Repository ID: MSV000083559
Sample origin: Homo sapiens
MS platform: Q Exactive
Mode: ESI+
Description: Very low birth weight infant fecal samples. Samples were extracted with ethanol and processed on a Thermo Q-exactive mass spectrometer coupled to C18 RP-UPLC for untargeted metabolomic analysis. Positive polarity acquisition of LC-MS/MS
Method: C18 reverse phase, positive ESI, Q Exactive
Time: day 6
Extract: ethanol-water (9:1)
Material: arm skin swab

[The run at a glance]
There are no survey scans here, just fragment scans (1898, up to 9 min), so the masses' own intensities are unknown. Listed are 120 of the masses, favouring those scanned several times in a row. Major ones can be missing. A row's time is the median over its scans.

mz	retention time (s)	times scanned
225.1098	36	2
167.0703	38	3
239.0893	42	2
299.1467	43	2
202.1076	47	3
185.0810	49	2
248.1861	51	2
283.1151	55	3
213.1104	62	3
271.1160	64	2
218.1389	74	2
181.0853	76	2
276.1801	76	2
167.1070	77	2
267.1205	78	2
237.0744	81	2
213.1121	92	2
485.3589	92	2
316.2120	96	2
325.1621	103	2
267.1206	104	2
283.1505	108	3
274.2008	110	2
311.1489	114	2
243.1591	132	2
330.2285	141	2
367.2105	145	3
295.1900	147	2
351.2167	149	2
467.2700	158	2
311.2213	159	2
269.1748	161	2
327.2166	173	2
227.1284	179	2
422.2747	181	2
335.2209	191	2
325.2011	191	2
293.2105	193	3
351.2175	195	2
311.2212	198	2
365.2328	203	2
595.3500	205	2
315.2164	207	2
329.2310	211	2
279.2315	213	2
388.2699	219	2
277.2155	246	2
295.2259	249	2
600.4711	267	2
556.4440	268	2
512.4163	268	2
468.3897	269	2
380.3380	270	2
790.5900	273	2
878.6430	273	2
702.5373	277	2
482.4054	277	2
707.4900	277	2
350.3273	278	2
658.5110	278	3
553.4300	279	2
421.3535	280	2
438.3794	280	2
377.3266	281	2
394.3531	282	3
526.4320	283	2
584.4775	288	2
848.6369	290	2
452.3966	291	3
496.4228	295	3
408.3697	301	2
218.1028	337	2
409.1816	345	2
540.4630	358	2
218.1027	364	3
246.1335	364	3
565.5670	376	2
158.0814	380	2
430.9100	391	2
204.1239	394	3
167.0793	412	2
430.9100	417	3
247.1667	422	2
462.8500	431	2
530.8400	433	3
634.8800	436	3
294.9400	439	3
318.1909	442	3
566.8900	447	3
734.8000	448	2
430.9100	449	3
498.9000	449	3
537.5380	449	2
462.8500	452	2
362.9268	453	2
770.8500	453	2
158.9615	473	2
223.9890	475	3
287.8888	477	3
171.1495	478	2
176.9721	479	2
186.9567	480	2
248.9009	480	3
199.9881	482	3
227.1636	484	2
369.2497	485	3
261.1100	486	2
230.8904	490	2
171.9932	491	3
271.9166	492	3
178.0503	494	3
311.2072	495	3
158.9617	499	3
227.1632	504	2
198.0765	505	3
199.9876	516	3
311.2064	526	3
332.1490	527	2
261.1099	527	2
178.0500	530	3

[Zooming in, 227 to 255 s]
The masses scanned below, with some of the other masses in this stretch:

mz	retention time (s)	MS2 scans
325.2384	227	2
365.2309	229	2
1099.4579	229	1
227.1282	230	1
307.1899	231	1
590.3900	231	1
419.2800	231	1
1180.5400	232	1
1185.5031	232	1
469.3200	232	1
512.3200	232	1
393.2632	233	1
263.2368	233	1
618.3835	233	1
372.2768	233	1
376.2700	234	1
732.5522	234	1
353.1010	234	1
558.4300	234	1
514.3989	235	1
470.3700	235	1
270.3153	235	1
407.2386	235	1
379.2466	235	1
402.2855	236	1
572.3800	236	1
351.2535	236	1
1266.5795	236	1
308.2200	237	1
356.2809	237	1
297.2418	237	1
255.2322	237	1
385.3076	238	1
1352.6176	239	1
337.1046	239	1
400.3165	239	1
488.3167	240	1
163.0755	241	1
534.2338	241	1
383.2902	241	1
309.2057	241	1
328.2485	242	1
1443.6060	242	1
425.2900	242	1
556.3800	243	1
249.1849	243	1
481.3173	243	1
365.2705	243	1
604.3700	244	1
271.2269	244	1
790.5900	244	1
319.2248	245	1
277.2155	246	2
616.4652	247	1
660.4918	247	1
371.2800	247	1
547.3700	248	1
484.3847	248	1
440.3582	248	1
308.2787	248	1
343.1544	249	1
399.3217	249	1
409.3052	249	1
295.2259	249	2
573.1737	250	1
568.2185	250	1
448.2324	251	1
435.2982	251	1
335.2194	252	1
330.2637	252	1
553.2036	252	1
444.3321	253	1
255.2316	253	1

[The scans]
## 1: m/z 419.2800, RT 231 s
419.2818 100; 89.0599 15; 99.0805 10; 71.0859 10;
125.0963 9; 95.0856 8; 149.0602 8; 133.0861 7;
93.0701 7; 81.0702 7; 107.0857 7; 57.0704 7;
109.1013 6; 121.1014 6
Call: Best ion formula, uncertain: C25H39O5+.
Fragment ions:
57.0704 C4H9+
71.0859 C5H11+
81.0702 C6H9+
93.0701 C7H9+
95.0856 C7H11+
99.0805 C6H11O+
107.0857 C8H11+
109.1013 C8H13+
121.1014 C9H13+
125.0963 C8H13O+
149.0602 C9H9O2+
419.2818 C25H39O5+ (precursor)

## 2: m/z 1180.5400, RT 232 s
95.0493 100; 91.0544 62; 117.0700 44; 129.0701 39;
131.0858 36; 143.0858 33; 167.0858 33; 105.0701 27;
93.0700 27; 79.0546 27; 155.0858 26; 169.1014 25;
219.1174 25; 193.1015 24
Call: By mass alone: 169.1014 C13H13+, 155.0858 C12H11+, 143.0858 C11H11+, 131.0858 C10H11+, 129.0701 C10H9+, 117.0700 C9H9+, 105.0701 C8H9+, 93.0700 C7H9+, 91.0544 C7H7+, 79.0546 C6H7+. Possible markers: 91.0544 (benzyl or tropylium).

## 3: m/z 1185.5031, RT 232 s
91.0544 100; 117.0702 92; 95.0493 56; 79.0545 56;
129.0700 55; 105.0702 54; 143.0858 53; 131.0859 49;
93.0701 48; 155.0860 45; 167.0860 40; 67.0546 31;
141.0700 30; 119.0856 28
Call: By mass alone: 155.0860 C12H11+, 143.0858 C11H11+, 141.0700 C11H9+, 131.0859 C10H11+, 129.0700 C10H9+, 119.0856 C9H11+, 117.0702 C9H9+, 105.0702 C8H9+, 93.0701 C7H9+, 91.0544 C7H7+, 79.0545 C6H7+, 67.0546 C5H7+. Possible markers: 91.0544 (benzyl or tropylium).

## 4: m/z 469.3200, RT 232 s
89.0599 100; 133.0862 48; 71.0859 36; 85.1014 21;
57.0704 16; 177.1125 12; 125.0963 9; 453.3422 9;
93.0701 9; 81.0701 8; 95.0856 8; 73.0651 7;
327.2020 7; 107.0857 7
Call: C23H49O7S+; most likely C23H48O7S as [M+H]+. No structure assigned.
Ranked candidates for C23H48O7S [M+H]+:
OCCOCCOCCOCCOCCOCCOCCCCCCCCCCCS 47%
CCCCCCCCCCC(S)OCCOCCOCCOCCOCCOCCO 5%
2-[2-(2-heptadecoxyethoxy)ethoxy]ethyl hydrogen sulfate, CCCCCCCCCCCCCCCCCOCCOCCOCCOS(=O)(=O)O 3%
other 45%
Fragment ions:
57.0704 C4H9+
71.0859 C5H11+
73.0651 C4H9O+
81.0701 C6H9+
85.1014 C6H13+
89.0599 C4H9O2+
93.0701 C7H9+
95.0856 C7H11+
107.0857 C8H11+
125.0963 C8H13O+
133.0862 C6H13O3+
177.1125 C8H17O4+

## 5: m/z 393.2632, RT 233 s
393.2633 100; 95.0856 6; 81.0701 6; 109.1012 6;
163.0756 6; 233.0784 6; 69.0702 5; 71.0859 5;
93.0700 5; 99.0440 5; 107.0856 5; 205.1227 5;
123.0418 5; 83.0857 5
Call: Best ion formula, uncertain: C23H37O5+.
Fragment ions:
69.0702 C5H9+
71.0859 C5H11+
81.0701 C6H9+
83.0857 C6H11+
93.0700 C7H9+
95.0856 C7H11+
99.0440 C5H7O2+
107.0856 C8H11+
109.1012 C8H13+
163.0756 C10H11O2+
205.1227 C13H17O2+ (C10H20O3 lost)
393.2633 C23H37O5+ (precursor)

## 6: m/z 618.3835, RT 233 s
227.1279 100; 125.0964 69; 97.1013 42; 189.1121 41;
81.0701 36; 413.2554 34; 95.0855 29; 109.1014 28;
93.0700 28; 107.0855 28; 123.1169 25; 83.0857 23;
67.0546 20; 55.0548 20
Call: Best ion formula, uncertain: C31H56NO11+.
Fragment ions:
55.0548 C4H7+
67.0546 C5H7+
81.0701 C6H9+
83.0857 C6H11+
93.0700 C7H9+
95.0855 C7H11+
97.1013 C7H13+
107.0855 C8H11+
109.1014 C8H13+
123.1169 C9H15+
125.0964 C8H13O+
189.1121 C9H17O4+
227.1279 C12H19O4+
413.2554 C22H37O7+

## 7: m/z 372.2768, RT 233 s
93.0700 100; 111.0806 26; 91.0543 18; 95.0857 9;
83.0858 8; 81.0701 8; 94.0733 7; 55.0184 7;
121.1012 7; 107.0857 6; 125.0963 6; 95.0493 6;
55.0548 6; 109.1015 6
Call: C20H38NO5+; most likely C20H34O5 as [M+NH4]+. No structure assigned.
Fragment ions:
55.0184 C3H3O+
55.0548 C4H7+
81.0701 C6H9+
83.0858 C6H11+
91.0543 C7H7+
93.0700 C7H9+
95.0493 C6H7O+
95.0857 C7H11+
107.0857 C8H11+
109.1015 C8H13+
111.0806 C7H11O+
121.1012 C9H13+
125.0963 C8H13O+

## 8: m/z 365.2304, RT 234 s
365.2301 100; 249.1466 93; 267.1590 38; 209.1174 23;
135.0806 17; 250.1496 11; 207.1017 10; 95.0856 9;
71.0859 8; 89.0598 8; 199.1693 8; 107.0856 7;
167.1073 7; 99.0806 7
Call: Best ion formula, uncertain: C21H33O5+. A better scan would help confirm this.

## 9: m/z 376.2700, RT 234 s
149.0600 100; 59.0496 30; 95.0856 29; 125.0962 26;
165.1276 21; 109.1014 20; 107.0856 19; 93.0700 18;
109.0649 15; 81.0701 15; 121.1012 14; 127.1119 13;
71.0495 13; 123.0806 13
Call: C19H38NO6+; most likely C19H34O6 as [M+NH4]+. No structure assigned.
Fragment ions:
59.0496 C3H7O+
71.0495 C4H7O+
81.0701 C6H9+
93.0700 C7H9+
95.0856 C7H11+
107.0856 C8H11+
109.0649 C7H9O+
109.1014 C8H13+
121.1012 C9H13+
123.0806 C8H11O+
125.0962 C8H13O+
127.1119 C8H15O+
149.0600 C9H9O2+
165.1276 C11H17O+

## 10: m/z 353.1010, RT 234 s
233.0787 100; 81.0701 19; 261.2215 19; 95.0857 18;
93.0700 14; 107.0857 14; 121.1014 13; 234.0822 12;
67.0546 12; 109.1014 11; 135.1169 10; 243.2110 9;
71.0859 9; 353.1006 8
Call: Best ion formula, uncertain: C18H18NaO6+.
Fragment ions:
67.0546 C5H7+
71.0859 C5H11+
81.0701 C6H9+
93.0700 C7H9+
95.0857 C7H11+
107.0857 C8H11+
109.1014 C8H13+
121.1014 C9H13+
135.1169 C10H15+
233.0787 C11H14NaO4+ (C7H4O2 lost)
353.1006 C18H18NaO6+ (precursor)

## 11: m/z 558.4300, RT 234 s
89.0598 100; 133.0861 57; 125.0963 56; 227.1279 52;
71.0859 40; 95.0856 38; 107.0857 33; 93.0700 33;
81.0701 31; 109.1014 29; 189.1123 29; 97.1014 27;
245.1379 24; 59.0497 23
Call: By mass alone: 109.1014 C8H13+, 107.0857 C8H11+, 97.1014 C7H13+, 95.0856 C7H11+, 93.0700 C7H9+, 89.0598 C4H9O2+, 81.0701 C6H9+, 71.0859 C5H11+, 59.0497 C3H7O+. Possible markers: 89.0598 (polyethylene glycol unit).

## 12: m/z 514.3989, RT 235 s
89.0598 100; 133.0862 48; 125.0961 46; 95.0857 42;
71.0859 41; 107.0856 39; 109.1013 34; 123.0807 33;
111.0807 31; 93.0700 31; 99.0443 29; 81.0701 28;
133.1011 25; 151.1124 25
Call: C25H56NO9+; most likely C25H52O9 as [M+NH4]+. No structure assigned.
Ranked candidates for C25H52O9 [M+NH4]+:
CCCCCCCCCOCCOCCOCCOCCOCCOCCOCCOCCO 38%
other 62%
Fragment ions:
71.0859 C5H11+
81.0701 C6H9+
89.0598 C4H9O2+
93.0700 C7H9+
95.0857 C7H11+
99.0443 C5H7O2+
107.0856 C8H11+
109.1013 C8H13+
111.0807 C7H11O+
123.0807 C8H11O+
125.0961 C8H13O+
133.0862 C6H13O3+
133.1011 C10H13+
151.1124 C10H15O+

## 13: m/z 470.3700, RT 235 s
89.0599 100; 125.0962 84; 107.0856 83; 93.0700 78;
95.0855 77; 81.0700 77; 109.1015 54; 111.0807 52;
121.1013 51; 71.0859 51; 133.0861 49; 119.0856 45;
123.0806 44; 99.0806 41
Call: [M+NH4]+ of C23H48O8; a weak lead is CCCCCCCCCOCCOCCOCCOCCOCCOCCOCCO or something close to it. Likely class: Organooxygen compounds. A better scan would help confirm this.
Ranked candidates for C23H48O8 [M+NH4]+:
CCCCCCCCCOCCOCCOCCOCCOCCOCCOCCO 34%
CCC(C)CCCCCOCCOCCOCCOCCOCCOCCOCCO (in silico) 3%
other 63%
Fragment ions:
71.0859 C5H11+
81.0700 C6H9+
89.0599 C4H9O2+
93.0700 C7H9+
95.0855 C7H11+
99.0806 C6H11O+
107.0856 C8H11+
109.1015 C8H13+
111.0807 C7H11O+
119.0856 C9H11+
121.1013 C9H13+
123.0806 C8H11O+
125.0962 C8H13O+
133.0861 C6H13O3+

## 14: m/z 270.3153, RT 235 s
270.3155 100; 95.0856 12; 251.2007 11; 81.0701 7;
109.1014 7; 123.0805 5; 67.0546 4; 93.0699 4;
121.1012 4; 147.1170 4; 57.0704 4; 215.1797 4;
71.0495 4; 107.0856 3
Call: Ion formula C18H40N+; adduct and structure open.

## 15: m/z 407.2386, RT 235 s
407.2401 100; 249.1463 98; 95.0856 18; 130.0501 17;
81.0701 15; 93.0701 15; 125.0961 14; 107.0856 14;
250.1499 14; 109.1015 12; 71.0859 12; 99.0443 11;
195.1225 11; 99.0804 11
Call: C21H36NaO6+; most likely C21H36O6 as [M+Na]+. No structure assigned. Another ion of the same compound would help confirm this.
Fragment ions:
71.0859 C5H11+
81.0701 C6H9+
93.0701 C7H9+
95.0856 C7H11+
99.0443 C5H7O2+
99.0804 C6H11O+
107.0856 C8H11+
109.1015 C8H13+
125.0961 C8H13O+
195.1225 C8H19O5+
249.1463 C13H22NaO3+ (C8H14O3 lost)
407.2401 C21H36NaO6+ (precursor)

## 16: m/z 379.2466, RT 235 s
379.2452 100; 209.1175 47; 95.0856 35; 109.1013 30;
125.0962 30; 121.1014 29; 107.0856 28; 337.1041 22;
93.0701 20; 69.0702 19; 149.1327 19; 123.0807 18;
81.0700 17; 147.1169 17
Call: By mass alone: 149.1327 C11H17+, 147.1169 C11H15+, 121.1014 C9H13+, 109.1013 C8H13+, 107.0856 C8H11+, 95.0856 C7H11+, 93.0701 C7H9+, 81.0700 C6H9+, 69.0702 C5H9+. Candidate ion formulas, none certain: C22H35O5+, score 0.27. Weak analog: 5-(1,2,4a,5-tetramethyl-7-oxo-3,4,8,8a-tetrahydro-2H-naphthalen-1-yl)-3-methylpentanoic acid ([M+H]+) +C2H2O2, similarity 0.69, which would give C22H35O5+.

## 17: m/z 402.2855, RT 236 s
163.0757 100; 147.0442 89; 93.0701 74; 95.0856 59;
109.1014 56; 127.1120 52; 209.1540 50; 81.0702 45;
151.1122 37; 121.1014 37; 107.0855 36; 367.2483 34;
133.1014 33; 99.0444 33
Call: Appears at about the same time as scan 15, and the two masses fit one molecule, C21H36O6, as [M+Na]+ there and [M+NH4]+ here. So this ion is probably C21H40NO6+.
Ranked candidates for C21H36O6 [M+NH4]+:
CCC1OC(=O)C(C)C(=O)C(C)C(O)C(C)CC(C)C(=O)C(C)C(O)C1C 14%
CCCC1OC(=O)C(C)C(O)C(C)C(=O)C(C)CCC(=O)C(C)C(O)C1C 9%
other 77%
Fragment ions:
81.0702 C6H9+
93.0701 C7H9+
95.0856 C7H11+
99.0444 C5H7O2+
107.0855 C8H11+
109.1014 C8H13+
121.1014 C9H13+
127.1120 C8H15O+
133.1014 C10H13+
147.0442 C9H7O2+
151.1122 C10H15O+
163.0757 C10H11O2+
209.1540 C13H21O2+ (C8H19NO4 lost)
367.2483 C21H35O5+ (H2O + NH3 lost)

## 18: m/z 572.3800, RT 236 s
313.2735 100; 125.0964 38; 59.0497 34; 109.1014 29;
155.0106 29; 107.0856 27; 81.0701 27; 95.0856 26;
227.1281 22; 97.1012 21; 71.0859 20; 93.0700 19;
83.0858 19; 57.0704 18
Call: By mass alone: 109.1014 C8H13+, 107.0856 C8H11+, 97.1012 C7H13+, 95.0856 C7H11+, 93.0700 C7H9+, 83.0858 C6H11+, 81.0701 C6H9+, 71.0859 C5H11+, 59.0497 C3H7O+, 57.0704 C4H9+. Candidate ion formulas, none certain: C30H54NO9+, score 0.45.

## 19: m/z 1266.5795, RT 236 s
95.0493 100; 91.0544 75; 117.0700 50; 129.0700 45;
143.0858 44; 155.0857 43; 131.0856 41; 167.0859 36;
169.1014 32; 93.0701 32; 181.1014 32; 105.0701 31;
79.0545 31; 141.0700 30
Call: By mass alone: 169.1014 C13H13+, 155.0857 C12H11+, 143.0858 C11H11+, 141.0700 C11H9+, 131.0856 C10H11+, 129.0700 C10H9+, 117.0700 C9H9+, 105.0701 C8H9+, 93.0701 C7H9+, 91.0544 C7H7+, 79.0545 C6H7+. Possible markers: 91.0544 (benzyl or tropylium).

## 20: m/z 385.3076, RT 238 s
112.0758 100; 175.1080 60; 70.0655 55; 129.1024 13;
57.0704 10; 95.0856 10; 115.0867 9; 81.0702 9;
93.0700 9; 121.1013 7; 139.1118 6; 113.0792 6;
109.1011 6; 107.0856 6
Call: C21H41N2O4+; most likely C21H40N2O4 as [M+H]+. No structure assigned. Likely class: Carboxylic acids and derivatives.
Ranked candidates for C21H40N2O4 [M+H]+:
CCCCCCCCCCCCCC(=O)NCCCC(NC(C)=O)C(=O)O (in silico) 5%
CCCCCCCCCCCCCC(=O)NC(CCCNC(C)=O)C(=O)O (in silico) 5%
other 90%
Fragment ions:
57.0704 C4H9+
70.0655 C4H8N+
81.0702 C6H9+
93.0700 C7H9+
95.0856 C7H11+
107.0856 C8H11+
109.1011 C8H13+
112.0758 C6H10NO+
115.0867 C5H11N2O+
121.1013 C9H13+
129.1024 C6H13N2O+
139.1118 C9H15O+
175.1080 C7H15N2O3+

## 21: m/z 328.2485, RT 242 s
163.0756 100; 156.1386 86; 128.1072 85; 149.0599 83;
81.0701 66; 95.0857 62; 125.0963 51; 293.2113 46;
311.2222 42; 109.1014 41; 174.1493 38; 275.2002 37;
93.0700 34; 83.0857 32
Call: Ion formula C18H34NO4+; adduct and structure open.
Fragment ions:
81.0701 C6H9+
83.0857 C6H11+
93.0700 C7H9+
95.0857 C7H11+
109.1014 C8H13+
125.0963 C8H13O+
149.0599 C9H9O2+
156.1386 C9H18NO+ (C9H16O3 lost)
163.0756 C10H11O2+
174.1493 C9H20NO2+ (C9H14O2 lost)
275.2002 C18H27O2+ (2 H2O + NH3 lost)
293.2113 C18H29O3+ (H2O + NH3 lost)
311.2222 C18H31O4+ (NH3 lost)

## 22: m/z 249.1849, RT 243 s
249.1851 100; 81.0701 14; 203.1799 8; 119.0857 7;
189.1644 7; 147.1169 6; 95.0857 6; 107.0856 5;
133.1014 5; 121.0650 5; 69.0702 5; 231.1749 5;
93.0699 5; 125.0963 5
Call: Ion formula C16H25O2+; adduct and structure open.
Fragment ions:
69.0702 C5H9+ (C11H16O2 lost)
81.0701 C6H9+ (C10H16O2 lost)
93.0699 C7H9+ (C9H16O2 lost)
95.0857 C7H11+ (C9H14O2 lost)
107.0856 C8H11+ (C8H14O2 lost)
119.0857 C9H11+ (C7H14O2 lost)
121.0650 C8H9O+ (C8H16O lost)
125.0963 C8H13O+ (C8H12O lost)
133.1014 C10H13+ (C6H12O2 lost)
147.1169 C11H15+ (C5H10O2 lost)
189.1644 C14H21+ (C2H4O2 lost)
203.1799 C15H23+ (CH2O2 lost)
231.1749 C16H23O+ (H2O lost)
249.1851 C16H25O2+ (precursor)

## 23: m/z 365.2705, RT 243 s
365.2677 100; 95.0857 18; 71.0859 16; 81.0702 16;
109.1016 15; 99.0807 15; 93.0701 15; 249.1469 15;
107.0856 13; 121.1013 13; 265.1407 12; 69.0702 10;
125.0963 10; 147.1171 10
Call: Best ion formula, uncertain: C22H37O4+. A better scan would help confirm this.
Fragment ions:
69.0702 C5H9+
71.0859 C5H11+
81.0702 C6H9+
93.0701 C7H9+
95.0857 C7H11+
99.0807 C6H11O+
107.0856 C8H11+
109.1016 C8H13+
121.1013 C9H13+
125.0963 C8H13O+
147.1171 C11H15+
365.2677 C22H37O4+ (precursor)

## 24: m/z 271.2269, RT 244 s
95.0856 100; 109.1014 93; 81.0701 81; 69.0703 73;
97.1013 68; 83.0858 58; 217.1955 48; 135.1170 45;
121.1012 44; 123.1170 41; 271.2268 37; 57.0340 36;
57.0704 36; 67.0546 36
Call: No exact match. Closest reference: FA 18:2;O ([M+H]+ 297.2424), shifted by -26.0157 (-C2H2). So [M+H]+ of C16H30O3. Most simply C2H2 fewer, position undetermined. Treat the relationship as a lead only.
Fragment ions:
57.0340 C3H5O+
57.0704 C4H9+
67.0546 C5H7+
69.0703 C5H9+
81.0701 C6H9+ (C10H22O3 lost)
83.0858 C6H11+ (C10H20O3 lost)
95.0856 C7H11+ (C9H20O3 lost)
97.1013 C7H13+ (C9H18O3 lost)
109.1014 C8H13+ (C8H18O3 lost)
121.1012 C9H13+
123.1170 C9H15+ (C7H16O3 lost)
135.1170 C10H15+
217.1955 C16H25+ (3 H2O lost)
271.2268 C16H31O3+ (precursor)

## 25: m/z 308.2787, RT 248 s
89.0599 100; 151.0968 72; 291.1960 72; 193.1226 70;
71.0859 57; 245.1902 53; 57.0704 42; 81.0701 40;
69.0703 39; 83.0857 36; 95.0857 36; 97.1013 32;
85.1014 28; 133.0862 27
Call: C16H38NO4+; most likely C16H34O4 as [M+NH4]+. No structure assigned. Likely class: Organooxygen compounds.
Ranked candidates for C16H34O4 [M+NH4]+:
2-[2-(2-decoxyethoxy)ethoxy]ethanol, CCCCCCCCCCOCCOCCOCCO 10%
2-[2-[2-(7-methylnonoxy)ethoxy]ethoxy]ethanol, CCC(C)CCCCCCOCCOCCOCCO 4%
2-[2-[2-(3-methylnonoxy)ethoxy]ethoxy]ethanol, CCCCCCC(C)CCOCCOCCOCCO 4%
2-[2-[2-(8-methylnonoxy)ethoxy]ethoxy]ethanol, CC(C)CCCCCCCOCCOCCOCCO 3%
2-[2-[2-(2-methylnonoxy)ethoxy]ethoxy]ethanol, CCCCCCCC(C)COCCOCCOCCO 3%
other 76%
Fragment ions:
57.0704 C4H9+
69.0703 C5H9+
71.0859 C5H11+
81.0701 C6H9+
83.0857 C6H11+
85.1014 C6H13+
95.0857 C7H11+
97.1013 C7H13+
151.0968 C6H15O4+ (C10H23N lost)

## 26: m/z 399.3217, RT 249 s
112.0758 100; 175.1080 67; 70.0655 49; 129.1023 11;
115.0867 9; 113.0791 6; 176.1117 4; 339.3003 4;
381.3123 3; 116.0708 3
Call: C22H43N2O4+; most likely C22H42N2O4 as [M+H]+. No structure assigned. Likely class: Carboxylic acids and derivatives.
Ranked candidates for C22H42N2O4 [M+H]+:
CCCCCCCCCCCCCCC(=O)NC(CCCNC(C)=O)C(=O)O (in silico) 8%
CCCCCCCCCCCCCCC(=O)NCCCC(NC(C)=O)C(=O)O (in silico) 6%
other 86%
Fragment ions:
70.0655 C4H8N+
112.0758 C6H10NO+
115.0867 C5H11N2O+
129.1023 C6H13N2O+
175.1080 C7H15N2O3+

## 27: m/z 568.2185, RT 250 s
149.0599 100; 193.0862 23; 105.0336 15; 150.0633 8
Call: C30H34NO10+; most likely C30H30O10 as [M+NH4]+. No structure assigned.
Ranked candidates for C30H30O10 [M+NH4]+:
O=C(OCCOCCOC(=O)c1ccccc1C(=O)OCCOCCOC(=O)c1ccccc1)c1ccccc1 (in silico) 19%
other 81%
Fragment ions:
105.0336 C7H5O+
149.0599 C9H9O2+
193.0862 C11H13O3+

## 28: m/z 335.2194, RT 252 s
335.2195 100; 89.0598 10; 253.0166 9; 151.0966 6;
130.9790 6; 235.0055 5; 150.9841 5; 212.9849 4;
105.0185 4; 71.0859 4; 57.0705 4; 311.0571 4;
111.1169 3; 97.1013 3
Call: C18H32NaO4+; most likely C18H32O4 as [M+Na]+. No structure assigned.
Fragment ions:
57.0705 C4H9+
71.0859 C5H11+
97.1013 C7H13+
105.0185 C3H5O4+
111.1169 C8H15+
151.0966 C6H15O4+ (C12H17Na lost)
335.2195 C18H32NaO4+ (precursor)

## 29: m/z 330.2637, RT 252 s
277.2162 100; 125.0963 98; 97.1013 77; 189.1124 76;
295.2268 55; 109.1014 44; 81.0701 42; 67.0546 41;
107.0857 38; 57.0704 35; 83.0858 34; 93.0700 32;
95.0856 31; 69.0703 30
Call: Appears at about the same time as scan 28, and together they fit one molecule, C18H32O4, as [M+Na]+ there and [M+NH4]+ here. That would make the ion C18H36NO4+.
Fragment ions:
57.0704 C4H9+
67.0546 C5H7+
69.0703 C5H9+
81.0701 C6H9+
83.0858 C6H11+
93.0700 C7H9+
95.0856 C7H11+
97.1013 C7H13+
107.0857 C8H11+
109.1014 C8H13+
125.0963 C8H13O+
189.1124 C9H17O4+ (C9H19N lost)
277.2162 C18H29O2+ (2 H2O + NH3 lost)
295.2268 C18H31O3+ (H2O + NH3 lost)

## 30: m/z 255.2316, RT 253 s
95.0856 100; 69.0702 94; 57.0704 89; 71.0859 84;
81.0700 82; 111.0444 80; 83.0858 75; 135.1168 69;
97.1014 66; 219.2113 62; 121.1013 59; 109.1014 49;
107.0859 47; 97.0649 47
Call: Ion formula C16H31O2+; adduct and structure open. Likely class: Fatty Acyls.
Fragment ions:
57.0704 C4H9+ (C12H22O2 lost)
69.0702 C5H9+ (C11H22O2 lost)
71.0859 C5H11+ (C11H20O2 lost)
81.0700 C6H9+ (C10H22O2 lost)
83.0858 C6H11+ (C10H20O2 lost)
95.0856 C7H11+ (C9H20O2 lost)
97.0649 C6H9O+ (C10H22O lost)
97.1014 C7H13+ (C9H18O2 lost)
107.0859 C8H11+
109.1014 C8H13+ (C8H18O2 lost)
121.1013 C9H13+
135.1168 C10H15+
219.2113 C16H27+ (2 H2O lost)

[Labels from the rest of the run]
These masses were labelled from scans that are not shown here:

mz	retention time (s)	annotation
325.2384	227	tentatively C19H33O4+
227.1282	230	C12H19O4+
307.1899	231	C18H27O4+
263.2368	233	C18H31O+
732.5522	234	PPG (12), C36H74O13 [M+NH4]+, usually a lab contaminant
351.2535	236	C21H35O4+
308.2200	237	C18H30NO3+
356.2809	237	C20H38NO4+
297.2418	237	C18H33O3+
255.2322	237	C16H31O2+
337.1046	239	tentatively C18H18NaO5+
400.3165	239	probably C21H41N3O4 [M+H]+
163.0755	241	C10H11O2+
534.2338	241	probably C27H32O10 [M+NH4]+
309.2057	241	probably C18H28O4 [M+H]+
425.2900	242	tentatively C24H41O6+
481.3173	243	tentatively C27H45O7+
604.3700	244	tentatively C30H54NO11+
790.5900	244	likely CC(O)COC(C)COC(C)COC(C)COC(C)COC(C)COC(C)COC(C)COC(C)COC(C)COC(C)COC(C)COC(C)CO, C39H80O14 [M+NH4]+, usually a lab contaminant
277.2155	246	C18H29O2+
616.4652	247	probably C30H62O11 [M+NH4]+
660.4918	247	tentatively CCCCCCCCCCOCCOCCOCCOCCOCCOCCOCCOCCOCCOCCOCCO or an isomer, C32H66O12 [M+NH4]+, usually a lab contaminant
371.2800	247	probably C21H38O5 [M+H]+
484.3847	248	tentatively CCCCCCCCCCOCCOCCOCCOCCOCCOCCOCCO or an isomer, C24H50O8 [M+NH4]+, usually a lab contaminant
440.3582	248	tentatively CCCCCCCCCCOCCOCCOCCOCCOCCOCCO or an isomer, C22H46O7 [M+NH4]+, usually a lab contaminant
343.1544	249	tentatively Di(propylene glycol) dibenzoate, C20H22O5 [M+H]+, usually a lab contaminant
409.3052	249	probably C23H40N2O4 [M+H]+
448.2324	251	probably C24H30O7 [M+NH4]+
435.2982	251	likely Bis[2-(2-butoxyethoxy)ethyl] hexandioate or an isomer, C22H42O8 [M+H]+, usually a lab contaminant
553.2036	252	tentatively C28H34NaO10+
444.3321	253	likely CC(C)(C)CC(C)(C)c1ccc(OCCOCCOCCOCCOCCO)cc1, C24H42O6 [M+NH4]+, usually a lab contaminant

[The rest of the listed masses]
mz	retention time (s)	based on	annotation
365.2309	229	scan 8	tentatively C21H33O5+
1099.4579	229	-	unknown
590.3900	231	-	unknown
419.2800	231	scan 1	tentatively C25H39O5+
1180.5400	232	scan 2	unknown
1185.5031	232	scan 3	unknown
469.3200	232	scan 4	probably C23H48O7S [M+H]+
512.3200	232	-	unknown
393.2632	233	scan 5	tentatively C23H37O5+
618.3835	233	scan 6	tentatively C31H56NO11+
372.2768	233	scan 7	probably C20H34O5 [M+NH4]+
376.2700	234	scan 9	probably C19H34O6 [M+NH4]+
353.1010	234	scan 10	tentatively C18H18NaO6+
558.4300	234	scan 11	unknown
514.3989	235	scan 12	probably C25H52O9 [M+NH4]+
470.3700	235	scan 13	tentatively CCCCCCCCCOCCOCCOCCOCCOCCOCCOCCO or an isomer, C23H48O8 [M+NH4]+, usually a lab contaminant
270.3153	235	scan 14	probably C18H40N+
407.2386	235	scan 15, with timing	probably [M+Na]+ of the molecule that gives 402.2855 (C21H36O6)
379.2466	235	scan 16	unknown
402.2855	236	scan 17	probably C21H36O6 [M+NH4]+
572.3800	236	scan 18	unknown
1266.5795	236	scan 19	unknown
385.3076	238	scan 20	probably C21H40N2O4 [M+H]+
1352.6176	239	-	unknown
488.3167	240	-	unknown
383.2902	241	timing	probably [M+H-NH3]+ of the molecule that gives 400.3165 (C21H41N3O4)
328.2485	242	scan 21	C18H34NO4+
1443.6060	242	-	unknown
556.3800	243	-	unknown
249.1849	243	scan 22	C16H25O2+
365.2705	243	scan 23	tentatively C22H37O4+
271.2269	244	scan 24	probably C16H30O3 [M+H]+
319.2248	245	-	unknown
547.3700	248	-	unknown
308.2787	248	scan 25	probably C16H34O4 [M+NH4]+
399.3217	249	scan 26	probably C22H42N2O4 [M+H]+
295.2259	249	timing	probably [M+H-H2O]+ of the molecule that gives 330.2637 (C18H32O4)
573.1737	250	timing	probably [M+Na]+ of the molecule that gives 568.2185 (C30H30O10)
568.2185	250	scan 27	probably C30H30O10 [M+NH4]+
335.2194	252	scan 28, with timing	probably [M+Na]+ of the molecule that gives 330.2637 (C18H32O4)
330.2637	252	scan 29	probably C18H32O4 [M+NH4]+
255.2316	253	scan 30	C16H31O2+

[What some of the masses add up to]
- At 236 s, 2 masses probably come from one molecule, C21H36O6: 402.2855 [M+NH4]+ and 407.2386 [M+Na]+.
- At 239 s, 2 masses probably come from one molecule, C21H41N3O4: 400.3165 [M+H]+ and 383.2902 [M+H-NH3]+.
- At 250 s, 2 masses probably come from one molecule, C30H30O10: 568.2185 [M+NH4]+ and 573.1737 [M+Na]+.
- At 252 s, 3 masses probably come from one molecule, C18H32O4: 330.2637 [M+NH4]+, 335.2194 [M+Na]+ and 295.2259 [M+H-H2O]+.